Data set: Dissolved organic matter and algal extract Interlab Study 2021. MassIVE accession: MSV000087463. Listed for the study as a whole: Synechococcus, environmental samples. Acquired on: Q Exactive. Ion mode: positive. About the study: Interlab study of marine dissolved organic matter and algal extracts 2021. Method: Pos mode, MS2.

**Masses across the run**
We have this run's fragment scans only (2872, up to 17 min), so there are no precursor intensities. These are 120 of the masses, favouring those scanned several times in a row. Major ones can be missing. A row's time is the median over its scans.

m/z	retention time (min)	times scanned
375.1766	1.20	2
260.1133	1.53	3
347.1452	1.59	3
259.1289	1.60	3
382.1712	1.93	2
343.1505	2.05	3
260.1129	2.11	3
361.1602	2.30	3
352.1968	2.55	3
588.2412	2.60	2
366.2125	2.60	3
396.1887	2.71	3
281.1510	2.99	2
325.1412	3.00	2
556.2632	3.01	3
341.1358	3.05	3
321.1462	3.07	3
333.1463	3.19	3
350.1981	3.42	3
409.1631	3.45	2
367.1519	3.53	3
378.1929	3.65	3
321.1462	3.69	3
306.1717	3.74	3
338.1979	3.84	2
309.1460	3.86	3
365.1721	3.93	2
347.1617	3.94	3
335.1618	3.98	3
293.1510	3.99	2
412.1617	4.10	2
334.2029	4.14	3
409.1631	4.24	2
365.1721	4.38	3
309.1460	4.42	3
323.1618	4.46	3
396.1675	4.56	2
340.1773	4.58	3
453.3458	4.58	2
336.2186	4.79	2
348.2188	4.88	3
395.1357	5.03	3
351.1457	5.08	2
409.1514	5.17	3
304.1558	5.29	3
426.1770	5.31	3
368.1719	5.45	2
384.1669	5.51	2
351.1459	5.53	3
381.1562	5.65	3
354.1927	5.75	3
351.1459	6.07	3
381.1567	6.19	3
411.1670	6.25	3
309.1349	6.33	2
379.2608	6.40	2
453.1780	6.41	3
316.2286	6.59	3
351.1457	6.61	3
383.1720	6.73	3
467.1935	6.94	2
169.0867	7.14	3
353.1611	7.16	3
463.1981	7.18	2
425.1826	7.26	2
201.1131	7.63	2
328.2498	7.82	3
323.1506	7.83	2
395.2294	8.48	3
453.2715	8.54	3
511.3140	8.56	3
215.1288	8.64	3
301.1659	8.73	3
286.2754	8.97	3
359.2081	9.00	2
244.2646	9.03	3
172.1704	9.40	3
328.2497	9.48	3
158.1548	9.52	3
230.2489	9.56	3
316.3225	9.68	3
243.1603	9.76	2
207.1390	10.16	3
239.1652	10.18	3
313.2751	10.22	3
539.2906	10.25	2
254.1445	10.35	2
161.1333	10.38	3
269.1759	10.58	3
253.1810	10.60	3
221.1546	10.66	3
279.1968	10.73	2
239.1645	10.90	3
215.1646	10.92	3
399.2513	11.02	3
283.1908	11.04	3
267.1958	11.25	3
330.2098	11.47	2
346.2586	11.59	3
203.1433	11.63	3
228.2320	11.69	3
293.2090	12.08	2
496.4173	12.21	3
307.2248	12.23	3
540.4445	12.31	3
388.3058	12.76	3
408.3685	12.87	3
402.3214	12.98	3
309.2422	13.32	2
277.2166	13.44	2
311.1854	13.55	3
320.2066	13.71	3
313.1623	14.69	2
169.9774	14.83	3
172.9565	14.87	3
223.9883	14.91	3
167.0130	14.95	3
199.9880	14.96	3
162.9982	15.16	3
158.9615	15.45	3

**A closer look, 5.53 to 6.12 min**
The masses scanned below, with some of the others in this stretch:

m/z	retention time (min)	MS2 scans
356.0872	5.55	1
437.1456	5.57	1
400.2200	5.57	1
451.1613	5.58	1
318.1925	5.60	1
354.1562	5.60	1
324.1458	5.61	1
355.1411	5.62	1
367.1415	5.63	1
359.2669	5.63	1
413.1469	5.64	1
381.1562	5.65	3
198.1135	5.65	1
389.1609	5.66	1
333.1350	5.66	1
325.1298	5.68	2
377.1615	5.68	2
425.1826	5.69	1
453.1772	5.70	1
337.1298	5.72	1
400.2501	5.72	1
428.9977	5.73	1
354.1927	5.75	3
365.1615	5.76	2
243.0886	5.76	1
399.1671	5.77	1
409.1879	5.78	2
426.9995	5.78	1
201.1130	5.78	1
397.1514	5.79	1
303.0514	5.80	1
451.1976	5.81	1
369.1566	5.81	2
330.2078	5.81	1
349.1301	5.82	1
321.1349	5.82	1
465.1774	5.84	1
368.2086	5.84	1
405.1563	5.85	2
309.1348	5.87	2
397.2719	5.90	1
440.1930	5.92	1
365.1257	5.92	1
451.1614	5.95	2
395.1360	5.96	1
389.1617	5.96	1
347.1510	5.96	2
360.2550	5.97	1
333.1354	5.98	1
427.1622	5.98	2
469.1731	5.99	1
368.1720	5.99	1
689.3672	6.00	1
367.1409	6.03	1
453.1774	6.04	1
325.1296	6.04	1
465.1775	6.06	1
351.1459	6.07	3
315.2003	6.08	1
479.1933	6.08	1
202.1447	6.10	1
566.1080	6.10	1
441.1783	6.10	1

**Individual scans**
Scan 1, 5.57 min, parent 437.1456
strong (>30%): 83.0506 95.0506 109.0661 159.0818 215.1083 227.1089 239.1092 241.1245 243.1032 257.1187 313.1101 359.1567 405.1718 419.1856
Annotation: Tentative composition C21H25O10+. Estimated probability 0.81.
Peak assignments:
- 313.1101 C18H17O5+
- 257.1187 C16H17O3+
- 243.1032 C15H15O3+
- 241.1245 C16H17O2+
- 239.1092 C16H15O2+
- 227.1089 C15H15O2+
- 215.1083 C14H15O2+
- 159.0818 C11H11O+
- 109.0661 C7H9O+
- 95.0506 C6H7O+
- 83.0506 C5H7O+

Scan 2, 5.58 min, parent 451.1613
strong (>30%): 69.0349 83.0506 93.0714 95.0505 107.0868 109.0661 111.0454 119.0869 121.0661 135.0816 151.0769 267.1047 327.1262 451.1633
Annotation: Ion C22H27O10+, likely [M+H]+ of C22H26O10; structure open. Estimated probability 0.93.
Peak assignments:
- 451.1633 precursor
- 327.1262 C19H19O5+
- 267.1047 C17H15O3+
- 151.0769 C9H11O2+
- 121.0661 C8H9O+
- 119.0869 C9H11+
- 111.0454 C6H7O2+
- 109.0661 C7H9O+
- 107.0868 C8H11+
- 95.0505 C6H7O+
- 93.0714 C7H9+
- 83.0506 C5H7O+
- 69.0349 C4H5O+

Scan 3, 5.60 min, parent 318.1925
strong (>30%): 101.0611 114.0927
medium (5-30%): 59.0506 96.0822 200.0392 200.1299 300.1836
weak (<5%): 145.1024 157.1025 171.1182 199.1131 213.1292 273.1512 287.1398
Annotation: Ion C15H28NO6+, likely [M+H]+ of C15H27NO6; structure open. Estimated probability 0.94. Class: Fatty Acyls.
Peak assignments:
- 300.1836 C15H26NO5+
- 200.1299 C10H18NO3+
- 199.1131 C14H15O+
- 171.1182 C13H15+
- 157.1025 C12H13+
- 114.0927 C6H12NO+
- 101.0611 C5H9O2+
- 96.0822 C6H10N+
- 59.0506 C3H7O+

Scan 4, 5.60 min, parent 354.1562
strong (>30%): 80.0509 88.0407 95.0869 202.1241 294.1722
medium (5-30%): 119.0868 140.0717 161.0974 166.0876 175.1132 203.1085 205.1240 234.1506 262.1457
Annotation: Ion formula C17H24NO7+; adduct and structure open. Estimated probability 0.97.
Peak assignments:
- 262.1457 C15H20NO3+
- 234.1506 C14H20NO2+
- 205.1240 C13H17O2+
- 203.1085 C13H15O2+
- 202.1241 C13H16NO+
- 175.1132 C12H15O+
- 166.0876 C9H12NO2+
- 161.0974 C11H13O+
- 140.0717 C7H10NO2+
- 119.0868 C9H11+
- 95.0869 C7H11+
- 88.0407 C3H6NO2+
- 80.0509 C5H6N+

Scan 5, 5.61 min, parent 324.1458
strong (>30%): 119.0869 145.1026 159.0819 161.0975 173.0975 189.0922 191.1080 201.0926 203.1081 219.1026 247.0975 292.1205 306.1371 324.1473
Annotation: Ion formula C16H22NO6+; adduct and structure open. Estimated probability 0.99.
Peak assignments:
- 324.1473 precursor
- 306.1371 C16H20NO5+
- 292.1205 C15H18NO5+
- 219.1026 C13H15O3+
- 203.1081 C13H15O2+
- 201.0926 C13H13O2+
- 191.1080 C12H15O2+
- 189.0922 C12H13O2+
- 173.0975 C12H13O+
- 161.0975 C11H13O+
- 159.0819 C11H11O+
- 119.0869 C9H11+

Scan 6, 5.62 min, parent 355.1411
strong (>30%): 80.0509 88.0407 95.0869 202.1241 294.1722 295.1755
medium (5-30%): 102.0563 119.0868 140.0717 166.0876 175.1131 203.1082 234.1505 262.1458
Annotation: Small ions: 140.0717 C7H10NO2+, 119.0868 C9H11+, 102.0563 C4H8NO2+, 95.0869 C7H11+.

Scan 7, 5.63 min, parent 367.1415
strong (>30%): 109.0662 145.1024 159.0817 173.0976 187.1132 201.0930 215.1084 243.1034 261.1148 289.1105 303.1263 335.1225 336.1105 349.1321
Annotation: Ion C18H23O8+, likely [M+H]+ of C18H22O8; structure open. Estimated probability 0.96.
Peak assignments:
- 349.1321 C18H21O7+
- 303.1263 C17H19O5+
- 289.1105 C16H17O5+
- 261.1148 C15H17O4+
- 243.1034 C15H15O3+
- 215.1084 C14H15O2+
- 201.0930 C13H13O2+
- 187.1132 C13H15O+
- 173.0976 C12H13O+
- 159.0817 C11H11O+
- 109.0662 C7H9O+

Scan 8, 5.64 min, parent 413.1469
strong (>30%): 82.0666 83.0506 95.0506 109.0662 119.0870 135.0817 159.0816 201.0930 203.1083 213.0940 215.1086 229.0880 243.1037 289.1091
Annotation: Ion C19H25O10+, likely [M+H]+ of C19H24O10; structure open. Estimated probability 0.90.
Peak assignments:
- 289.1091 C16H17O5+
- 243.1037 C15H15O3+
- 229.0880 C14H13O3+
- 215.1086 C14H15O2+
- 203.1083 C13H15O2+
- 201.0930 C13H13O2+
- 159.0816 C11H11O+
- 119.0870 C9H11+
- 109.0662 C7H9O+
- 95.0506 C6H7O+
- 83.0506 C5H7O+

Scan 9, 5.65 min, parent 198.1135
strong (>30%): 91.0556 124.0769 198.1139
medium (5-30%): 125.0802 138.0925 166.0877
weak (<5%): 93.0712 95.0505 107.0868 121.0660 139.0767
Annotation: Ion formula C10H16NO3+; adduct and structure open. Estimated probability 1.00.
Peak assignments:
- 198.1139 precursor
- 166.0877 C9H12NO2+
- 139.0767 C8H11O2+
- 138.0925 C8H12NO+
- 124.0769 C7H10NO+
- 93.0712 C7H9+
- 91.0556 C7H7+

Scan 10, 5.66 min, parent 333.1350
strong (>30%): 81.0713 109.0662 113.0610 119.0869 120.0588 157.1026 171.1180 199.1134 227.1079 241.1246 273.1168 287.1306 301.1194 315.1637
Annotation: Ion C18H21O6+, likely [M+H]+ of C18H20O6; structure open. Estimated probability 0.88.
Peak assignments:
- 287.1306 C17H19O4+
- 241.1246 C16H17O2+
- 227.1079 C15H15O2+
- 199.1134 C14H15O+
- 171.1180 C13H15+
- 157.1026 C12H13+
- 120.0588 C8H8O+•
- 119.0869 C9H11+
- 113.0610 C6H9O2+
- 109.0662 C7H9O+
- 81.0713 C6H9+

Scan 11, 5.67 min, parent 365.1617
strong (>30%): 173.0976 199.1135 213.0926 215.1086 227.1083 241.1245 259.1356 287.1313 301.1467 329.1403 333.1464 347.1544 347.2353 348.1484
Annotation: Ion C19H25O7+, likely [M+H]+ of C19H24O7; structure open. Estimated probability 0.91.
Peak assignments:
- 329.1403 C19H21O5+
- 301.1467 C18H21O4+
- 287.1313 C17H19O4+
- 259.1356 C16H19O3+
- 241.1245 C16H17O2+
- 227.1083 C15H15O2+
- 215.1086 C14H15O2+
- 213.0926 C14H13O2+
- 199.1135 C14H15O+
- 173.0976 C12H13O+

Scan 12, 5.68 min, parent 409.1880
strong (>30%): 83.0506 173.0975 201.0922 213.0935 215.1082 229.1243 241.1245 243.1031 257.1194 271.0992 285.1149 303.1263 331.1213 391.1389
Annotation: Ion C21H29O8+, likely [M+H]+ of C21H28O8; structure open. Estimated probability 0.89.
Peak assignments:
- 331.1213 C18H19O6+
- 303.1263 C17H19O5+
- 257.1194 C16H17O3+
- 243.1031 C15H15O3+
- 241.1245 C16H17O2+
- 229.1243 C15H17O2+
- 215.1082 C14H15O2+
- 213.0935 C14H13O2+
- 201.0922 C13H13O2+
- 173.0975 C12H13O+
- 83.0506 C5H7O+

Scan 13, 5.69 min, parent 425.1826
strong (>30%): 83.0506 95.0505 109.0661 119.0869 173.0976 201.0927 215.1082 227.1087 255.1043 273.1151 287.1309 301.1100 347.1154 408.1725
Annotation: Ion formula C21H29O9+; adduct and structure open. Estimated probability 0.99.
Peak assignments:
- 347.1154 C18H19O7+
- 287.1309 C17H19O4+
- 273.1151 C16H17O4+
- 227.1087 C15H15O2+
- 215.1082 C14H15O2+
- 201.0927 C13H13O2+
- 173.0976 C12H13O+
- 119.0869 C9H11+
- 109.0661 C7H9O+
- 95.0505 C6H7O+
- 83.0506 C5H7O+

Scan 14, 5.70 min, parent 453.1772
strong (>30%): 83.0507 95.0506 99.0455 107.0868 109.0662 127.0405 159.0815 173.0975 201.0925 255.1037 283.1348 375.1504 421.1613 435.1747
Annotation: Ion C22H29O10+, likely [M+H]+ of C22H28O10; structure open. Estimated probability 0.94.
Peak assignments:
- 283.1348 C18H19O3+
- 255.1037 C16H15O3+
- 201.0925 C13H13O2+
- 173.0975 C12H13O+
- 159.0815 C11H11O+
- 127.0405 C6H7O3+
- 109.0662 C7H9O+
- 107.0868 C8H11+
- 99.0455 C5H7O2+
- 95.0506 C6H7O+
- 83.0507 C5H7O+

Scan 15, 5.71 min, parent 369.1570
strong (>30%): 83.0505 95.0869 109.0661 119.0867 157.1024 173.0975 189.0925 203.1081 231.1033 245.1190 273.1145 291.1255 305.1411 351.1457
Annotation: Ion C18H25O8+, likely [M+H]+ of C18H24O8; structure open. Estimated probability 0.95.
Peak assignments:
- 305.1411 C17H21O5+
- 291.1255 C16H19O5+
- 273.1145 C16H17O4+
- 245.1190 C15H17O3+
- 231.1033 C14H15O3+
- 203.1081 C13H15O2+
- 189.0925 C12H13O2+
- 173.0975 C12H13O+
- 157.1024 C12H13+
- 119.0867 C9H11+
- 109.0661 C7H9O+
- 95.0869 C7H11+
- 83.0505 C5H7O+

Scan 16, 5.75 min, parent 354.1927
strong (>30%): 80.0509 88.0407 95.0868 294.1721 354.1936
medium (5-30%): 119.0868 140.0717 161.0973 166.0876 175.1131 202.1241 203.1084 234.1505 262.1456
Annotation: Ion C18H28NO6+, likely [M+H]+ of C18H27NO6; structure open. Estimated probability 0.97.
Candidates for C18H27NO6 [M+H]+, with the chance of each:
- COC(=O)CC1C(C(C)=CC=CC(C)C(=O)OC)CNC1C(=O)OC (in silico) 0.14
- not listed 0.86
Peak assignments:
- 354.1936 precursor
- 294.1721 C16H24NO4+
- 262.1456 C15H20NO3+
- 234.1505 C14H20NO2+
- 203.1084 C13H15O2+
- 202.1241 C13H16NO+
- 175.1131 C12H15O+
- 166.0876 C9H12NO2+
- 161.0973 C11H13O+
- 140.0717 C7H10NO2+
- 119.0868 C9H11+
- 95.0868 C7H11+
- 88.0407 C3H6NO2+
- 80.0509 C5H6N+

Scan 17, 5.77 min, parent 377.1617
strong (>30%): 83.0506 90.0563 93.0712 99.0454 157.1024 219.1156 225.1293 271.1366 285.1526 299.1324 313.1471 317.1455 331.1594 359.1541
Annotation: Ion C20H25O7+, likely [M+H]+ of C20H24O7; structure open. Estimated probability 0.86.
Peak assignments:
- 313.1471 C19H21O4+
- 225.1293 C16H17O+
- 157.1024 C12H13+
- 99.0454 C5H7O2+
- 93.0712 C7H9+
- 83.0506 C5H7O+

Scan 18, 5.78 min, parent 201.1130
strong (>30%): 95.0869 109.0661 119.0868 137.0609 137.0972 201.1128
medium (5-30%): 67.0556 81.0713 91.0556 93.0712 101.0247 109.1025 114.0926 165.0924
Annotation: Ion formula C10H17O4+; adduct and structure open. Estimated probability 1.00.
Peak assignments:
- 201.1128 precursor
- 165.0924 C10H13O2+
- 137.0972 C9H13O+
- 137.0609 C8H9O2+
- 119.0868 C9H11+
- 109.1025 C8H13+
- 109.0661 C7H9O+
- 101.0247 C4H5O3+
- 95.0869 C7H11+
- 93.0712 C7H9+
- 91.0556 C7H7+
- 81.0713 C6H9+
- 67.0556 C5H7+

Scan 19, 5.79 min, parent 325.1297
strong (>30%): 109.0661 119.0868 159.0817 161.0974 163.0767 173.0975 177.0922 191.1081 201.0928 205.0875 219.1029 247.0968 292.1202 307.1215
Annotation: Ion C16H21O7+, likely [M+H]+ of C16H20O7; structure open. This scan alone may not settle the call. Estimated probability 0.85.
Peak assignments:
- 307.1215 C16H19O6+
- 219.1029 C13H15O3+
- 205.0875 C12H13O3+
- 201.0928 C13H13O2+
- 191.1081 C12H15O2+
- 177.0922 C11H13O2+
- 173.0975 C12H13O+
- 163.0767 C10H11O2+
- 161.0974 C11H13O+
- 159.0817 C11H11O+
- 119.0868 C9H11+
- 109.0661 C7H9O+

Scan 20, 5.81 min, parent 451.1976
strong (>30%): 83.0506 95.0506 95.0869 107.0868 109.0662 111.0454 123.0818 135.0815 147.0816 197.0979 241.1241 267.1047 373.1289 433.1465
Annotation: Ion formula C23H31O9+; adduct and structure open. Estimated probability 1.00.
Peak assignments:
- 241.1241 C16H17O2+
- 197.0979 C14H13O+
- 147.0816 C10H11O+
- 111.0454 C6H7O2+
- 109.0662 C7H9O+
- 107.0868 C8H11+
- 95.0869 C7H11+
- 95.0506 C6H7O+
- 83.0506 C5H7O+

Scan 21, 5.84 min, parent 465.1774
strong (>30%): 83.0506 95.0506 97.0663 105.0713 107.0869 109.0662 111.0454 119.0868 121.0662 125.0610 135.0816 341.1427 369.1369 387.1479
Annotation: Ion C23H29O10+, likely [M+H]+ of C23H28O10; structure open. Estimated probability 0.85.
Peak assignments:
- 387.1479 C21H23O7+
- 369.1369 C21H21O6+
- 125.0610 C7H9O2+
- 121.0662 C8H9O+
- 119.0868 C9H11+
- 111.0454 C6H7O2+
- 109.0662 C7H9O+
- 107.0869 C8H11+
- 105.0713 C8H9+
- 97.0663 C6H9O+
- 95.0506 C6H7O+
- 83.0506 C5H7O+

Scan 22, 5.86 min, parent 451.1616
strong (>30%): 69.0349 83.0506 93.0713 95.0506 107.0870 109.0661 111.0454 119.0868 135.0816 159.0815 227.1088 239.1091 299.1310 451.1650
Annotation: Ion C22H27O10+, likely [M+H]+ of C22H26O10; structure open. Estimated probability 0.92.
Peak assignments:
- 451.1650 precursor
- 299.1310 C18H19O4+
- 239.1091 C16H15O2+
- 227.1088 C15H15O2+
- 159.0815 C11H11O+
- 119.0868 C9H11+
- 111.0454 C6H7O2+
- 109.0661 C7H9O+
- 107.0870 C8H11+
- 95.0506 C6H7O+
- 93.0713 C7H9+
- 83.0506 C5H7O+
- 69.0349 C4H5O+

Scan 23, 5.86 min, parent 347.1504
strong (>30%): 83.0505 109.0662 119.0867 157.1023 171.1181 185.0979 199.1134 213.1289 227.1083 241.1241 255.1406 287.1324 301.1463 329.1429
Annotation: Ion formula C19H23O6+; adduct and structure open. Estimated probability 1.00.
Peak assignments:
- 301.1463 C18H21O4+
- 255.1406 C17H19O2+
- 241.1241 C16H17O2+
- 227.1083 C15H15O2+
- 213.1289 C15H17O+
- 199.1134 C14H15O+
- 185.0979 C13H13O+
- 171.1181 C13H15+
- 157.1023 C12H13+
- 119.0867 C9H11+
- 109.0662 C7H9O+
- 83.0505 C5H7O+

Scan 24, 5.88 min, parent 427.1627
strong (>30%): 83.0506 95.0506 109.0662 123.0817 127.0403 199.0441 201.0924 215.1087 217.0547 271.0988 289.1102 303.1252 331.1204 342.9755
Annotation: Ion C20H27O10+, likely [M+H]+ of C20H26O10; structure open. Estimated probability 0.86.
Peak assignments:
- 331.1204 C18H19O6+
- 303.1252 C17H19O5+
- 289.1102 C16H17O5+
- 215.1087 C14H15O2+
- 201.0924 C13H13O2+
- 127.0403 C6H7O3+
- 109.0662 C7H9O+
- 95.0506 C6H7O+
- 83.0506 C5H7O+

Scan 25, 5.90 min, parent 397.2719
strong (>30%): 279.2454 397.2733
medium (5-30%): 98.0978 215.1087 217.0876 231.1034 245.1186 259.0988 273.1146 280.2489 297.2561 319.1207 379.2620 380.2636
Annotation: Formula C21H36N2O5 ([M+H]+), rings plus double bonds: 5. No structure assigned.
Peak assignments:
- 397.2733 precursor
- 379.2620 C21H35N2O4+
- 297.2561 C17H33N2O2+
- 279.2454 C17H31N2O+
- 217.0876 C13H13O3+
- 215.1087 C14H15O2+
- 98.0978 C6H12N+

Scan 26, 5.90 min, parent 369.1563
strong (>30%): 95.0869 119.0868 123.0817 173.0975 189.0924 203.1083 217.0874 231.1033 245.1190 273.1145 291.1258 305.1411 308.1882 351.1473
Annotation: Ion C18H25O8+, likely [M+H]+ of C18H24O8; structure open. Estimated probability 0.94.
Peak assignments:
- 351.1473 C18H23O7+
- 305.1411 C17H21O5+
- 291.1258 C16H19O5+
- 273.1145 C16H17O4+
- 245.1190 C15H17O3+
- 231.1033 C14H15O3+
- 217.0874 C13H13O3+
- 203.1083 C13H15O2+
- 189.0924 C12H13O2+
- 173.0975 C12H13O+
- 119.0868 C9H11+
- 95.0869 C7H11+

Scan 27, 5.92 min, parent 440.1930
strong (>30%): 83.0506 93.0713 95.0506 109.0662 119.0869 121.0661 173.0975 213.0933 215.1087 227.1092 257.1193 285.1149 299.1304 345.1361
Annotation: Ion C21H30NO9+, likely [M+NH4]+ of C21H26O9; structure open. Estimated probability 0.97.
Peak assignments:
- 345.1361 C19H21O6+
- 299.1304 C18H19O4+
- 257.1193 C16H17O3+
- 227.1092 C15H15O2+
- 215.1087 C14H15O2+
- 213.0933 C14H13O2+
- 173.0975 C12H13O+
- 121.0661 C8H9O+
- 119.0869 C9H11+
- 109.0662 C7H9O+
- 95.0506 C6H7O+
- 93.0713 C7H9+
- 83.0506 C5H7O+

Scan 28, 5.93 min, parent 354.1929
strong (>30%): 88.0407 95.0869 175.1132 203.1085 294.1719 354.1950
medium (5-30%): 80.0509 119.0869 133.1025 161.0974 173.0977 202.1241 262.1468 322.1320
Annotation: Ion C18H28NO6+, likely [M+H]+ of C18H27NO6; structure open. Estimated probability 0.86.
Peak assignments:
- 354.1950 precursor
- 294.1719 C16H24NO4+
- 262.1468 C15H20NO3+
- 203.1085 C13H15O2+
- 202.1241 C13H16NO+
- 175.1132 C12H15O+
- 173.0977 C12H13O+
- 161.0974 C11H13O+
- 119.0869 C9H11+
- 95.0869 C7H11+
- 88.0407 C3H6NO2+
- 80.0509 C5H6N+

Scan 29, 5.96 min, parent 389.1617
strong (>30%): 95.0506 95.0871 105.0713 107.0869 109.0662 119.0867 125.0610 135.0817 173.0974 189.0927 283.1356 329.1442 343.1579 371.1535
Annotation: Ion C21H25O7+, likely [M+H]+ of C21H24O7; structure open. Estimated probability 0.84.
Peak assignments:
- 371.1535 C21H23O6+
- 343.1579 C20H23O5+
- 283.1356 C18H19O3+
- 189.0927 C12H13O2+
- 173.0974 C12H13O+
- 125.0610 C7H9O2+
- 119.0867 C9H11+
- 109.0662 C7H9O+
- 107.0869 C8H11+
- 105.0713 C8H9+
- 95.0871 C7H11+
- 95.0506 C6H7O+

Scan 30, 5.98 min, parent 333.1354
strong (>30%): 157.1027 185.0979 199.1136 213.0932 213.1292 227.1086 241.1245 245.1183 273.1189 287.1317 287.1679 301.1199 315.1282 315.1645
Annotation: Ion formula C18H21O6+; adduct and structure open. Estimated probability 1.00.
Peak assignments:
- 241.1245 C16H17O2+
- 227.1086 C15H15O2+
- 213.1292 C15H17O+
- 213.0932 C14H13O2+
- 199.1136 C14H15O+
- 185.0979 C13H13O+
- 157.1027 C12H13+

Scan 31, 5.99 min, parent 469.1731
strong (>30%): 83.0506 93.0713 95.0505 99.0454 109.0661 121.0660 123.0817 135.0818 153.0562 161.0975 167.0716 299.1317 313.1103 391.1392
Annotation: Ion C22H29O11+, likely [M+H]+ of C22H28O11; structure open. Estimated probability 0.94.
Peak assignments:
- 167.0716 C9H11O3+
- 161.0975 C11H13O+
- 153.0562 C8H9O3+
- 121.0660 C8H9O+
- 109.0661 C7H9O+
- 99.0454 C5H7O2+
- 95.0505 C6H7O+
- 93.0713 C7H9+
- 83.0506 C5H7O+

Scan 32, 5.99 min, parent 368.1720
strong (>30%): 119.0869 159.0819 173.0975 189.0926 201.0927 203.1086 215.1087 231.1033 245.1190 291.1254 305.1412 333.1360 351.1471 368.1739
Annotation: Ion formula C18H26NO7+; adduct and structure open. Estimated probability 1.00.
Peak assignments:
- 368.1739 precursor
- 351.1471 C18H23O7+
- 333.1360 C18H21O6+
- 305.1412 C17H21O5+
- 291.1254 C16H19O5+
- 245.1190 C15H17O3+
- 231.1033 C14H15O3+
- 215.1087 C14H15O2+
- 203.1086 C13H15O2+
- 201.0927 C13H13O2+
- 189.0926 C12H13O2+
- 173.0975 C12H13O+
- 159.0819 C11H11O+
- 119.0869 C9H11+

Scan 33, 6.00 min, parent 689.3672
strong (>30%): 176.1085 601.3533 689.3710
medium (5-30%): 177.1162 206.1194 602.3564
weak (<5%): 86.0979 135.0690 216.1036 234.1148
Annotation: Tentative formulas, best first: C36H53N2O11+, score 0.15.

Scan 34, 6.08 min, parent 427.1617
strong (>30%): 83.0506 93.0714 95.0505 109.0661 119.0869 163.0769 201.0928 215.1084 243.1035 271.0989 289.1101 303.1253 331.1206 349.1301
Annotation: Ion C20H27O10+, likely [M+H]+ of C20H26O10; structure open. Estimated probability 0.96.
Peak assignments:
- 331.1206 C18H19O6+
- 303.1253 C17H19O5+
- 289.1101 C16H17O5+
- 243.1035 C15H15O3+
- 215.1084 C14H15O2+
- 201.0928 C13H13O2+
- 163.0769 C10H11O2+
- 119.0869 C9H11+
- 109.0661 C7H9O+
- 95.0505 C6H7O+
- 93.0714 C7H9+
- 83.0506 C5H7O+

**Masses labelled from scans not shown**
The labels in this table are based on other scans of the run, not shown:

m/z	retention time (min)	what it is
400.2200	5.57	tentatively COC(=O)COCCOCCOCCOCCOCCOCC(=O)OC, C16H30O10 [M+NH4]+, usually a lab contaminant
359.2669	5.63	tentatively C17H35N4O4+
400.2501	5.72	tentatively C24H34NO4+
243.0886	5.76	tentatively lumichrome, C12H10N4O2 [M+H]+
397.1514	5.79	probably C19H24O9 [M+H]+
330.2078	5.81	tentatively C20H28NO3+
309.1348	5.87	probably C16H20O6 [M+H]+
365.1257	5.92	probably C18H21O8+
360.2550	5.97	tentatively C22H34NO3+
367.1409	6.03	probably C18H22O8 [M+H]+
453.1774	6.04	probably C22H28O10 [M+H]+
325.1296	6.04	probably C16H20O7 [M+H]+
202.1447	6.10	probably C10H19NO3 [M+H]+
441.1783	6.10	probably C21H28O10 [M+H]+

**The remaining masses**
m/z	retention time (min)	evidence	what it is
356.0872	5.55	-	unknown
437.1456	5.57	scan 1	tentatively C21H25O10+
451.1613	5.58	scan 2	probably C22H26O10 [M+H]+
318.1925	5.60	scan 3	probably C15H27NO6 [M+H]+
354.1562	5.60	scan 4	C17H24NO7+
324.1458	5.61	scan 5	C16H22NO6+
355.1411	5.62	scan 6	unknown
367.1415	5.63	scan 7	probably C18H22O8 [M+H]+
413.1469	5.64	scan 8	probably C19H24O10 [M+H]+
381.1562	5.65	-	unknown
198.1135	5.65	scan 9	C10H16NO3+
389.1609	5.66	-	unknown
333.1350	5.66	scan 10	probably C18H20O6 [M+H]+
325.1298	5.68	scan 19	probably C16H20O7 [M+H]+
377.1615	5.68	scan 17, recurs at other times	probably C20H24O7 [M+H]+ (perhaps background, or a peak's tail)
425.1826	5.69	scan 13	C21H29O9+
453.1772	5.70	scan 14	probably C22H28O10 [M+H]+
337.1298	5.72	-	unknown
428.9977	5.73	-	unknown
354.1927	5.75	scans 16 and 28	probably C18H27NO6 [M+H]+
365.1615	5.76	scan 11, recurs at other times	probably C19H24O7 [M+H]+ (perhaps background, or a peak's tail)
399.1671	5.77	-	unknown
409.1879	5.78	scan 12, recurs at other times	probably C21H28O8 [M+H]+ (perhaps background, or a peak's tail)
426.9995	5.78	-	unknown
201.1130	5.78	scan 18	C10H17O4+
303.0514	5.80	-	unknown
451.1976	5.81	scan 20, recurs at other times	C23H31O9+ (perhaps background, or a peak's tail)
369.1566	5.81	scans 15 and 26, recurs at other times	probably C18H24O8 [M+H]+ (perhaps background, or a peak's tail)
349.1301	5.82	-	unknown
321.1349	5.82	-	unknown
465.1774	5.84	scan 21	probably C23H28O10 [M+H]+
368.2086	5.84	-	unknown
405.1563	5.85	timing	probably [M+H-H2O]+ of the molecule that gives 440.1930 (C21H26O9)
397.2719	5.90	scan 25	probably C21H36N2O5 [M+H]+
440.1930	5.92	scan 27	probably C21H26O9 [M+NH4]+
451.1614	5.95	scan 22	probably C22H26O10 [M+H]+
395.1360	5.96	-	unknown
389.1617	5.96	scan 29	probably C21H24O7 [M+H]+
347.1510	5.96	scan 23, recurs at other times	C19H23O6+ (perhaps background, or a peak's tail)
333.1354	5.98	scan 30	C18H21O6+
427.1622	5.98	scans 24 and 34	probably C20H26O10 [M+H]+
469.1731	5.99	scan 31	probably C22H28O11 [M+H]+
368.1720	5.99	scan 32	C18H26NO7+
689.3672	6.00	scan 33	unknown
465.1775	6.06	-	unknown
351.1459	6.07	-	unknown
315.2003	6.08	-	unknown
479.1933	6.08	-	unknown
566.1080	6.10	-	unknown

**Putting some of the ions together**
- At 5.92 min, 2 masses probably come from one molecule, C21H26O9: 440.1930 [M+NH4]+ and 405.1563 [M+H-H2O]+.